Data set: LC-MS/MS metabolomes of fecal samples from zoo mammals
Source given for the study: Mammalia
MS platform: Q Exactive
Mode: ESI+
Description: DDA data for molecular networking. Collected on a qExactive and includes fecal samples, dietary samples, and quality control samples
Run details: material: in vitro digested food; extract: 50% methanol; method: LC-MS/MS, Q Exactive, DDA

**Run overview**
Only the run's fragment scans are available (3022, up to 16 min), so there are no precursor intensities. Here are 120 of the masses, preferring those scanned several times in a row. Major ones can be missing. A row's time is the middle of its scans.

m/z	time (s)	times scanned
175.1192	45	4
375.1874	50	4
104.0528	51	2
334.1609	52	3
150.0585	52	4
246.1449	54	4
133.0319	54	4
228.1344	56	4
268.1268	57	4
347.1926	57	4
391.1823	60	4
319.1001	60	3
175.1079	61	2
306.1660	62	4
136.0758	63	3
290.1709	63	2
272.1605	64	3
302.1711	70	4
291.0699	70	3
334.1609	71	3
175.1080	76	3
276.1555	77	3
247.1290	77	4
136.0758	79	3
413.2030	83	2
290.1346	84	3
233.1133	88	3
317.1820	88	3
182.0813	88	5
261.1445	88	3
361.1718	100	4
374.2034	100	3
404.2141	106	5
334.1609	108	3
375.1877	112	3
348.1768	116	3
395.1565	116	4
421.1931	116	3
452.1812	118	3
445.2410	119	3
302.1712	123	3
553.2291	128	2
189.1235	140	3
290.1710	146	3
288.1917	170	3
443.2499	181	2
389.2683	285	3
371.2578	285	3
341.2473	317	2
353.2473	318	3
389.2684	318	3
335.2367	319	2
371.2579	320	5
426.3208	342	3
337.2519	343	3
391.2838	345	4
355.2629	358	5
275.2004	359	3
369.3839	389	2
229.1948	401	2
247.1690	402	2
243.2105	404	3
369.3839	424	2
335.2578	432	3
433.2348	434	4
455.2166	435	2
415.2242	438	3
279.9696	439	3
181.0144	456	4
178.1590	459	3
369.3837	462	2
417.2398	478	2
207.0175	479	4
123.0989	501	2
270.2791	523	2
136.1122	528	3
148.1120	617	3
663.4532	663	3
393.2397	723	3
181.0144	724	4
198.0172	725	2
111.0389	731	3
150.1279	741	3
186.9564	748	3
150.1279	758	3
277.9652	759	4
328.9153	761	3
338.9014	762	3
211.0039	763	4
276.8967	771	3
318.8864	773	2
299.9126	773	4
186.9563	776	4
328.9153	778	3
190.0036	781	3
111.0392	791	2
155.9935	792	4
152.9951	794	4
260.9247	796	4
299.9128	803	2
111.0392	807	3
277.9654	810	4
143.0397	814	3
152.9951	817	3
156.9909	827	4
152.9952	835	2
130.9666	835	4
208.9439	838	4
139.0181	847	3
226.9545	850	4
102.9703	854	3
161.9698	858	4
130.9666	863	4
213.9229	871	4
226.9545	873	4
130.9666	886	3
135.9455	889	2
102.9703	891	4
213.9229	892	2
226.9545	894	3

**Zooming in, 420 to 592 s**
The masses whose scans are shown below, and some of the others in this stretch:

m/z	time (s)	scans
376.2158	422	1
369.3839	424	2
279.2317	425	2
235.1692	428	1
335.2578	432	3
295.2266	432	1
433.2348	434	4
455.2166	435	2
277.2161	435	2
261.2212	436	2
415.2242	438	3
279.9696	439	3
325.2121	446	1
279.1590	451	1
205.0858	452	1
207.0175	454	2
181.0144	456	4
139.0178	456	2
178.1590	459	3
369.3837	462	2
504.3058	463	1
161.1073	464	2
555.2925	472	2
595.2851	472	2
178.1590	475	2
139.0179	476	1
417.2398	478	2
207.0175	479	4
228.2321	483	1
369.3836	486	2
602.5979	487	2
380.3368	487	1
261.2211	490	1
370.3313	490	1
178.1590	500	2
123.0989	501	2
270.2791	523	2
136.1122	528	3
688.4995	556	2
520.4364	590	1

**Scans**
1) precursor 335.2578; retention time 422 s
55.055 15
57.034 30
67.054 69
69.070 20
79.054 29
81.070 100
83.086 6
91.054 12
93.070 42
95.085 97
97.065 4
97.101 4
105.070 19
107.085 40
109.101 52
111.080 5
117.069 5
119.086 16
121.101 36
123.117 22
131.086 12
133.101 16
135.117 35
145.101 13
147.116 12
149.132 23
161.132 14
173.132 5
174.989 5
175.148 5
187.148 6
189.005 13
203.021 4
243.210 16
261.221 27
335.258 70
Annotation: Composition C21H35O3+; not identified further. (p = 1.00).
Annotated peaks:
- 335.258: precursor
- 261.221: C18H29O+ (C3H6O2 lost)
- 243.210: C18H27+ (C3H8O3 lost)
- 187.148: C14H19+
- 175.148: C13H19+
- 173.132: C13H17+
- 161.132: C12H17+
- 149.132: C11H17+
- 147.116: C11H15+
- 145.101: C11H13+
- 135.117: C10H15+
- 133.101: C10H13+
- 131.086: C10H11+
- 123.117: C9H15+
- 121.101: C9H13+
- 119.086: C9H11+
- 117.069: C9H9+
- 111.080: C7H11O+
- 109.101: C8H13+
- 107.085: C8H11+
- 105.070: C8H9+
- 97.101: C7H13+
- 97.065: C6H9O+
- 95.085: C7H11+
- 93.070: C7H9+
- 91.054: C7H7+
- 83.086: C6H11+
- 81.070: C6H9+
- 79.054: C6H7+
- 69.070: C5H9+
- 67.054: C5H7+
- 57.034: C3H5O+
- 55.055: C4H7+

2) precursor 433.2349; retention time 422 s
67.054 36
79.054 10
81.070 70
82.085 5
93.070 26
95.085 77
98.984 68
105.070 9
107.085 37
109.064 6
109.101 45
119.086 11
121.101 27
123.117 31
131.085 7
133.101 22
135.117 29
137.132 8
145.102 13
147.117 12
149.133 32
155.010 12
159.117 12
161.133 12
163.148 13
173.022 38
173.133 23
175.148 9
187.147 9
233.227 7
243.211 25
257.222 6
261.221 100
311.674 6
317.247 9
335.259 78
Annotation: Ion C21H38O7P+, likely [M+H]+ of C21H37O7P; structure open. (p = 0.91). Class: Glycerophospholipids.
Annotated peaks:
- 335.259: C21H35O3+ (H3PO4 lost)
- 261.221: C18H29O+
- 243.211: C18H27+
- 233.227: C17H29+
- 187.147: C14H19+
- 175.148: C13H19+
- 173.133: C13H17+
- 173.022: C3H10O6P+
- 163.148: C12H19+
- 161.133: C12H17+
- 159.117: C12H15+
- 155.010: C3H8O5P+
- 149.133: C11H17+
- 147.117: C11H15+
- 145.102: C11H13+
- 137.132: C10H17+
- 135.117: C10H15+
- 133.101: C10H13+
- 131.085: C10H11+
- 123.117: C9H15+
- 121.101: C9H13+
- 119.086: C9H11+
- 109.101: C8H13+
- 109.064: C7H9O+
- 107.085: C8H11+
- 105.070: C8H9+
- 98.984: H4O4P+
- 95.085: C7H11+
- 93.070: C7H9+
- 81.070: C6H9+
- 79.054: C6H7+
- 67.054: C5H7+

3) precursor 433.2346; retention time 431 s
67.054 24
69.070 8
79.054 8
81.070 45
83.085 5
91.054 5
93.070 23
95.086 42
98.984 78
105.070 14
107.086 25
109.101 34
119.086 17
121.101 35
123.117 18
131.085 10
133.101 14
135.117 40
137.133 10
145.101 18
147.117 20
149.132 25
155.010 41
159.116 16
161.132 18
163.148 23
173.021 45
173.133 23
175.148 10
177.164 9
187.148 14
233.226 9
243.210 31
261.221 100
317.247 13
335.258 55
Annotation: Ion C21H38O7P+, likely [M+H]+ of C21H37O7P; structure open. (p = 0.91). Class: Glycerophospholipids.
Annotated peaks:
- 335.258: C21H35O3+ (H3PO4 lost)
- 261.221: C18H29O+
- 243.210: C18H27+
- 233.226: C17H29+
- 187.148: C14H19+
- 177.164: C13H21+
- 175.148: C13H19+
- 173.133: C13H17+
- 173.021: C3H10O6P+
- 163.148: C12H19+
- 161.132: C12H17+
- 159.116: C12H15+
- 155.010: C3H8O5P+
- 149.132: C11H17+
- 147.117: C11H15+
- 145.101: C11H13+
- 137.133: C10H17+
- 135.117: C10H15+
- 133.101: C10H13+
- 131.085: C10H11+
- 123.117: C9H15+
- 121.101: C9H13+
- 119.086: C9H11+
- 109.101: C8H13+
- 107.086: C8H11+
- 105.070: C8H9+
- 98.984: H4O4P+
- 95.086: C7H11+
- 93.070: C7H9+
- 91.054: C7H7+
- 83.085: C6H11+
- 81.070: C6H9+
- 79.054: C6H7+
- 69.070: C5H9+
- 67.054: C5H7+

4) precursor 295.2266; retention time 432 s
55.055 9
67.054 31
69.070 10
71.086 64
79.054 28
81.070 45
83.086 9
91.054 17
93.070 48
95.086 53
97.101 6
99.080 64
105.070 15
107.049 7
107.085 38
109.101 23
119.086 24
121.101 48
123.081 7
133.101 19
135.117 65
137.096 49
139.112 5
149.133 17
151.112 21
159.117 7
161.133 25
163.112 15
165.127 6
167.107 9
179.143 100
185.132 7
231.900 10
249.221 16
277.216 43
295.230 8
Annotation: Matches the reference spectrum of FA 18:3;O: C18H30O3, ion [M+H]+. Class: fatty acid.
Annotated peaks:
- 277.216: C18H29O2+ (H2O lost)
- 179.143: C12H19O+
- 167.107: C10H15O2+
- 163.112: C11H15O+
- 161.133: C12H17+
- 159.117: C12H15+
- 151.112: C10H15O+
- 149.133: C11H17+
- 137.096: C9H13O+
- 135.117: C10H15+
- 133.101: C10H13+
- 123.081: C8H11O+
- 121.101: C9H13+
- 119.086: C9H11+
- 109.101: C8H13+
- 107.085: C8H11+
- 107.049: C7H7O+
- 105.070: C8H9+
- 99.080: C6H11O+
- 97.101: C7H13+
- 95.086: C7H11+
- 93.070: C7H9+
- 91.054: C7H7+
- 83.086: C6H11+
- 81.070: C6H9+
- 79.054: C6H7+
- 71.086: C5H11+
- 69.070: C5H9+
- 67.054: C5H7+
- 55.055: C4H7+

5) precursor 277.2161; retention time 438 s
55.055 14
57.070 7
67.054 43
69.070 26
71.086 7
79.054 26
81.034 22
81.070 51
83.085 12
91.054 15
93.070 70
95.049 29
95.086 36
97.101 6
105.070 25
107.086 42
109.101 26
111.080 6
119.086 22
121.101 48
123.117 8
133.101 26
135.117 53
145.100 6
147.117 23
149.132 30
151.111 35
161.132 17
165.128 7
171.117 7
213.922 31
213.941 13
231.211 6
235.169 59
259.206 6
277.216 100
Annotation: Elutes with scan 4, and the two masses fit one molecule, C18H30O3, as [M+H]+ there and [M+H-H2O]+ here. That would make the ion C18H29O2+.
Annotated peaks:
- 277.216: precursor
- 259.206: C18H27O+ (H2O lost)
- 235.169: C15H23O2+ (C3H6 lost)
- 231.211: C17H27+ (CH2O2 lost)
- 165.128: C11H17O+
- 161.132: C12H17+
- 151.111: C10H15O+
- 149.132: C11H17+
- 147.117: C11H15+
- 135.117: C10H15+
- 133.101: C10H13+
- 123.117: C9H15+
- 121.101: C9H13+
- 119.086: C9H11+
- 111.080: C7H11O+
- 109.101: C8H13+
- 107.086: C8H11+
- 105.070: C8H9+
- 97.101: C7H13+
- 95.086: C7H11+
- 95.049: C6H7O+
- 93.070: C7H9+
- 91.054: C7H7+
- 83.085: C6H11+
- 81.070: C6H9+
- 81.034: C5H5O+
- 79.054: C6H7+
- 71.086: C5H11+
- 69.070: C5H9+
- 67.054: C5H7+
- 57.070: C4H9+
- 55.055: C4H7+

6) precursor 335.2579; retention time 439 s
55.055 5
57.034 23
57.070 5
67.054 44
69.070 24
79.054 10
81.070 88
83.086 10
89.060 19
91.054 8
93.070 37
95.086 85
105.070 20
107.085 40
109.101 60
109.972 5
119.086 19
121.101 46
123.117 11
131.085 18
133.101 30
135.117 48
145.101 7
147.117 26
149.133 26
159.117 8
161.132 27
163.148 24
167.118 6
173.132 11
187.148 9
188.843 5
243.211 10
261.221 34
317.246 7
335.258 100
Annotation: Composition C21H35O3+; not identified further. (p = 1.00).
Annotated peaks:
- 335.258: precursor
- 261.221: C18H29O+ (C3H6O2 lost)
- 243.211: C18H27+ (C3H8O3 lost)
- 187.148: C14H19+
- 173.132: C13H17+
- 163.148: C12H19+
- 161.132: C12H17+
- 159.117: C12H15+
- 149.133: C11H17+
- 147.117: C11H15+
- 145.101: C11H13+
- 135.117: C10H15+
- 133.101: C10H13+
- 131.085: C10H11+
- 123.117: C9H15+
- 121.101: C9H13+
- 119.086: C9H11+
- 109.101: C8H13+
- 107.085: C8H11+
- 105.070: C8H9+
- 95.086: C7H11+
- 93.070: C7H9+
- 91.054: C7H7+
- 83.086: C6H11+
- 81.070: C6H9+
- 79.054: C6H7+
- 69.070: C5H9+
- 67.054: C5H7+
- 57.070: C4H9+
- 57.034: C3H5O+
- 55.055: C4H7+

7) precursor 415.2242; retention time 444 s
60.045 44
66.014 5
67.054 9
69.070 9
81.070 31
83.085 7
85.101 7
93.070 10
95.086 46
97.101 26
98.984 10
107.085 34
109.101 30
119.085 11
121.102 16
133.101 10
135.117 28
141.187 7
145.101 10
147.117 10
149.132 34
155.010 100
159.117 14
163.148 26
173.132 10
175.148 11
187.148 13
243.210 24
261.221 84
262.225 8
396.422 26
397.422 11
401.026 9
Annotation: This mass peaks at the same time as that of scan 2, and the two masses fit one molecule, C21H37O7P, as [M+H]+ there and [M+H-H2O]+ here. The ion is then C21H36O6P+.
Annotated peaks:
- 261.221: C18H29O+
- 243.210: C18H27+
- 187.148: C14H19+
- 175.148: C13H19+
- 173.132: C13H17+
- 163.148: C12H19+
- 159.117: C12H15+
- 155.010: C3H8O5P+
- 149.132: C11H17+
- 147.117: C11H15+
- 145.101: C11H13+
- 135.117: C10H15+
- 133.101: C10H13+
- 121.102: C9H13+
- 119.085: C9H11+
- 109.101: C8H13+
- 107.085: C8H11+
- 98.984: H4O4P+
- 97.101: C7H13+
- 95.086: C7H11+
- 93.070: C7H9+
- 85.101: C6H13+
- 83.085: C6H11+
- 81.070: C6H9+
- 69.070: C5H9+
- 67.054: C5H7+

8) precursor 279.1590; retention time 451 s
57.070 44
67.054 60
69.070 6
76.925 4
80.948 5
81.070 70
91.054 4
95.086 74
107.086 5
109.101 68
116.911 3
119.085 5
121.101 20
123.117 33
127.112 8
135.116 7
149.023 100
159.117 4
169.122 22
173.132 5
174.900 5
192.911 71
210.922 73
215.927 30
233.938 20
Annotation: Ion C16H23O4+, likely [M+H]+ of C16H22O4; structure open. (p = 0.96). Class: Benzene and substituted derivatives.
Annotated peaks:
- 173.132: C13H17+
- 169.122: C10H17O2+
- 149.023: C8H5O3+
- 135.116: C10H15+
- 127.112: C8H15O+
- 123.117: C9H15+
- 121.101: C9H13+
- 119.085: C9H11+
- 109.101: C8H13+
- 107.086: C8H11+
- 95.086: C7H11+
- 91.054: C7H7+
- 81.070: C6H9+
- 69.070: C5H9+
- 67.054: C5H7+
- 57.070: C4H9+

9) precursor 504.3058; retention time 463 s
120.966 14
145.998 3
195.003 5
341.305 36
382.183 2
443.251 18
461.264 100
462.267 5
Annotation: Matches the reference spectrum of LPE 18:0: C23H48NO7P, ion [M+Na]+. Belongs to lysophosphatidylethanolamine.
Annotated peaks:
- 461.264: C21H43NaO7P+ (C2H5N lost)
- 341.305: C21H41O3+
- 195.003: C3H9NaO6P+
- 145.998: C2H6NNaO3P+

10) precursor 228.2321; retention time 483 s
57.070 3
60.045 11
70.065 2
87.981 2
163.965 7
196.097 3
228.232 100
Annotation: Composition C14H30NO+; not identified further. (p = 0.98).
Ranked candidates for C14H29NO [M+H]+:
- N-dodecylacetamide, CCCCCCCCCCCCNC(C)=O 0.17
- other 0.83
Annotated peaks:
- 228.232: precursor
- 70.065: C4H8N+
- 60.045: C2H6NO+
- 57.070: C4H9+

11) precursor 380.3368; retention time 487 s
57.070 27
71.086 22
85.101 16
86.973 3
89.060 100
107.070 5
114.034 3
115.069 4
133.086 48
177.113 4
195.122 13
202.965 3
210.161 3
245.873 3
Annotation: Likely 3,6,9,12-Tetraoxatetracosan-1-ol, CCCCCCCCCCCCOCCOCCOCCOCCO or a close isomer (C20H42O5, [M+NH4]+). (p = 0.81). Class: Organooxygen compounds.
Annotated peaks:
- 195.122: C8H19O5+
- 107.070: C4H11O3+
- 85.101: C6H13+
- 71.086: C5H11+
- 57.070: C4H9+

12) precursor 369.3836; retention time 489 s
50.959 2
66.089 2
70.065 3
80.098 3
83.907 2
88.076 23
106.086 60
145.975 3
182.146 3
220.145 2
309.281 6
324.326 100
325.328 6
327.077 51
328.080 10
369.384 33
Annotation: Likely Stearamidopropyl dimethylamine, CCCCCCCCCCCCCCCCCC(=O)NCCCN(C)C or a close isomer (C23H48N2O, [M+H]+). (p = 0.73). Class: Fatty Acyls. A better scan would help confirm this.
Annotated peaks:
- 369.384: precursor
- 324.326: C21H42NO+ (C2H7N lost)
- 88.076: C4H10NO+

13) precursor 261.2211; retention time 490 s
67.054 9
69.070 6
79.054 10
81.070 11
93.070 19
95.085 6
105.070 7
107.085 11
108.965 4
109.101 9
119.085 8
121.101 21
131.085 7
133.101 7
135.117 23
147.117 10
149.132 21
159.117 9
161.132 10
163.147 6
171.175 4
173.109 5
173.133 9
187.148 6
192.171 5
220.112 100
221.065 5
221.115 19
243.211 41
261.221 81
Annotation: Composition C18H29O+; not identified further. (p = 1.00).
Annotated peaks:
- 261.221: precursor
- 243.211: C18H27+ (H2O lost)
- 187.148: C14H19+ (C4H10O lost)
- 173.133: C13H17+ (C5H12O lost)
- 171.175: C11H23O+ (C7H6 lost)
- 163.147: C12H19+ (C6H10O lost)
- 161.132: C12H17+
- 159.117: C12H15+
- 149.132: C11H17+
- 147.117: C11H15+
- 135.117: C10H15+
- 133.101: C10H13+
- 131.085: C10H11+
- 121.101: C9H13+
- 119.085: C9H11+
- 109.101: C8H13+
- 107.085: C8H11+
- 105.070: C8H9+
- 95.085: C7H11+
- 93.070: C7H9+
- 81.070: C6H9+
- 79.054: C6H7+
- 69.070: C5H9+
- 67.054: C5H7+

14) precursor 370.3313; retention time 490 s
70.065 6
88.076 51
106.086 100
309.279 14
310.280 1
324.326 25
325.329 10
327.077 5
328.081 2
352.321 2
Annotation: Level 3: C22H43NO3 | [M+H]+ | FA 18:1 amide of diethanolamine or isomer. Belongs to N-acyl amide.
Annotated peaks:
- 352.321: C22H42NO2+ (H2O lost)
- 309.279: C20H37O2+ (C2H7NO lost)
- 106.086: C4H12NO2+
- 88.076: C4H10NO+
- 70.065: C4H8N+

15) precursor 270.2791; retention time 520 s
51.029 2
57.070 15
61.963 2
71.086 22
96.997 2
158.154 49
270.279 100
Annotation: Ion C17H36NO+, likely [M+H]+ of C17H35NO; structure open. (p = 0.97).
Ranked candidates for C17H35NO [M+H]+:
- N,N-bis(2-ethylhexyl)formamide, CCCCC(CC)CN(C=O)CC(CC)CCCC 0.28
- N,N-dioctylformamide, CCCCCCCCN(C=O)CCCCCCCC 0.06
- N-octylnonanamide, CCCCCCCCNC(=O)CCCCCCCC 0.04
- other 0.62
Annotated peaks:
- 270.279: precursor
- 158.154: C9H20NO+
- 71.086: C5H11+
- 57.070: C4H9+

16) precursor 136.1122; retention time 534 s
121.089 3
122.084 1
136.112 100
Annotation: Composition C9H14N+; not identified further. (p = 1.00).
Annotated peaks:
- 136.112: precursor
- 121.089: C8H11N+•

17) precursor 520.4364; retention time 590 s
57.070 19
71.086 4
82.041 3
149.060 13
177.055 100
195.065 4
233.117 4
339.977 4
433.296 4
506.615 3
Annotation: Ion C32H58NO4+, likely [M+NH4]+ of C32H54O4; structure open. (p = 0.99).
Annotated peaks:
- 233.117: C14H17O3+
- 177.055: C10H9O3+
- 149.060: C9H9O2+
- 71.086: C5H11+
- 57.070: C4H9+

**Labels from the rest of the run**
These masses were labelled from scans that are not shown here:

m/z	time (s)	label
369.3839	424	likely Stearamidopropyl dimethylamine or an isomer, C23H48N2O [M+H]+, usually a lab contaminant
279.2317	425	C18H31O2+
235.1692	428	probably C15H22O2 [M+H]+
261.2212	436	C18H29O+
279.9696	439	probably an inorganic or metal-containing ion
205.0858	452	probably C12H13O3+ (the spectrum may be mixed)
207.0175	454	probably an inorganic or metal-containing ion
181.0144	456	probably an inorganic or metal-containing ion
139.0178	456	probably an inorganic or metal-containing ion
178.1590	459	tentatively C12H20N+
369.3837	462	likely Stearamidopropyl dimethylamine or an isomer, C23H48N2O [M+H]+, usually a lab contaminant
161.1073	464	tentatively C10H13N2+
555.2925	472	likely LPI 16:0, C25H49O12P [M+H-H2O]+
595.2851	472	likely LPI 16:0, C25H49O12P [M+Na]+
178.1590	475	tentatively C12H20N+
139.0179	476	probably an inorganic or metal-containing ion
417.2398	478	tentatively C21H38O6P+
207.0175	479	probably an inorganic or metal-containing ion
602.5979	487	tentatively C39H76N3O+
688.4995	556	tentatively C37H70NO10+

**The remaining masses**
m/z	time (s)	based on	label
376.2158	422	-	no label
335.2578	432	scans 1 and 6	C21H35O3+
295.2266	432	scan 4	putatively FA 18:3;O, C18H30O3 [M+H]+
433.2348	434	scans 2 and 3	probably C21H37O7P [M+H]+
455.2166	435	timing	probably [M+Na]+ of the molecule that gives 433.2348 (C21H37O7P)
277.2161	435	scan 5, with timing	probably [M+H-H2O]+ of the molecule that gives 295.2266 (putatively FA 18:3;O)
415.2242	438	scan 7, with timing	probably [M+H-H2O]+ of the molecule that gives 433.2348 (C21H37O7P)
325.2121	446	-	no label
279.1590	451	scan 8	probably C16H22O4 [M+H]+
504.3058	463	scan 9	putatively LPE 18:0, C23H48NO7P [M+Na]+
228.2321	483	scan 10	C14H30NO+
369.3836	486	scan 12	likely Stearamidopropyl dimethylamine or an isomer, C23H48N2O [M+H]+, usually a lab contaminant
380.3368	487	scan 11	likely 3,6,9,12-Tetraoxatetracosan-1-ol or an isomer, C20H42O5 [M+NH4]+, usually a lab contaminant
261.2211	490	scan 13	C18H29O+
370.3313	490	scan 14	tentatively FA 18:1 amide of diethanolamine or an isomer, C22H43NO3 [M+H]+, usually a lab contaminant
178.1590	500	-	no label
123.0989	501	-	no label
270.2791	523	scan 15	probably C17H35NO [M+H]+
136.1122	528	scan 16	C9H14N+
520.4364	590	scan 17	probably C32H54O4 [M+NH4]+

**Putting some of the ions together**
- At 432 s, 2 masses probably come from one molecule, putatively FA 18:3;O (C18H30O3): 295.2266 [M+H]+ and 277.2161 [M+H-H2O]+.
- At 434 s, 3 masses probably come from one molecule, C21H37O7P: 433.2348 [M+H]+, 455.2166 [M+Na]+ and 415.2242 [M+H-H2O]+.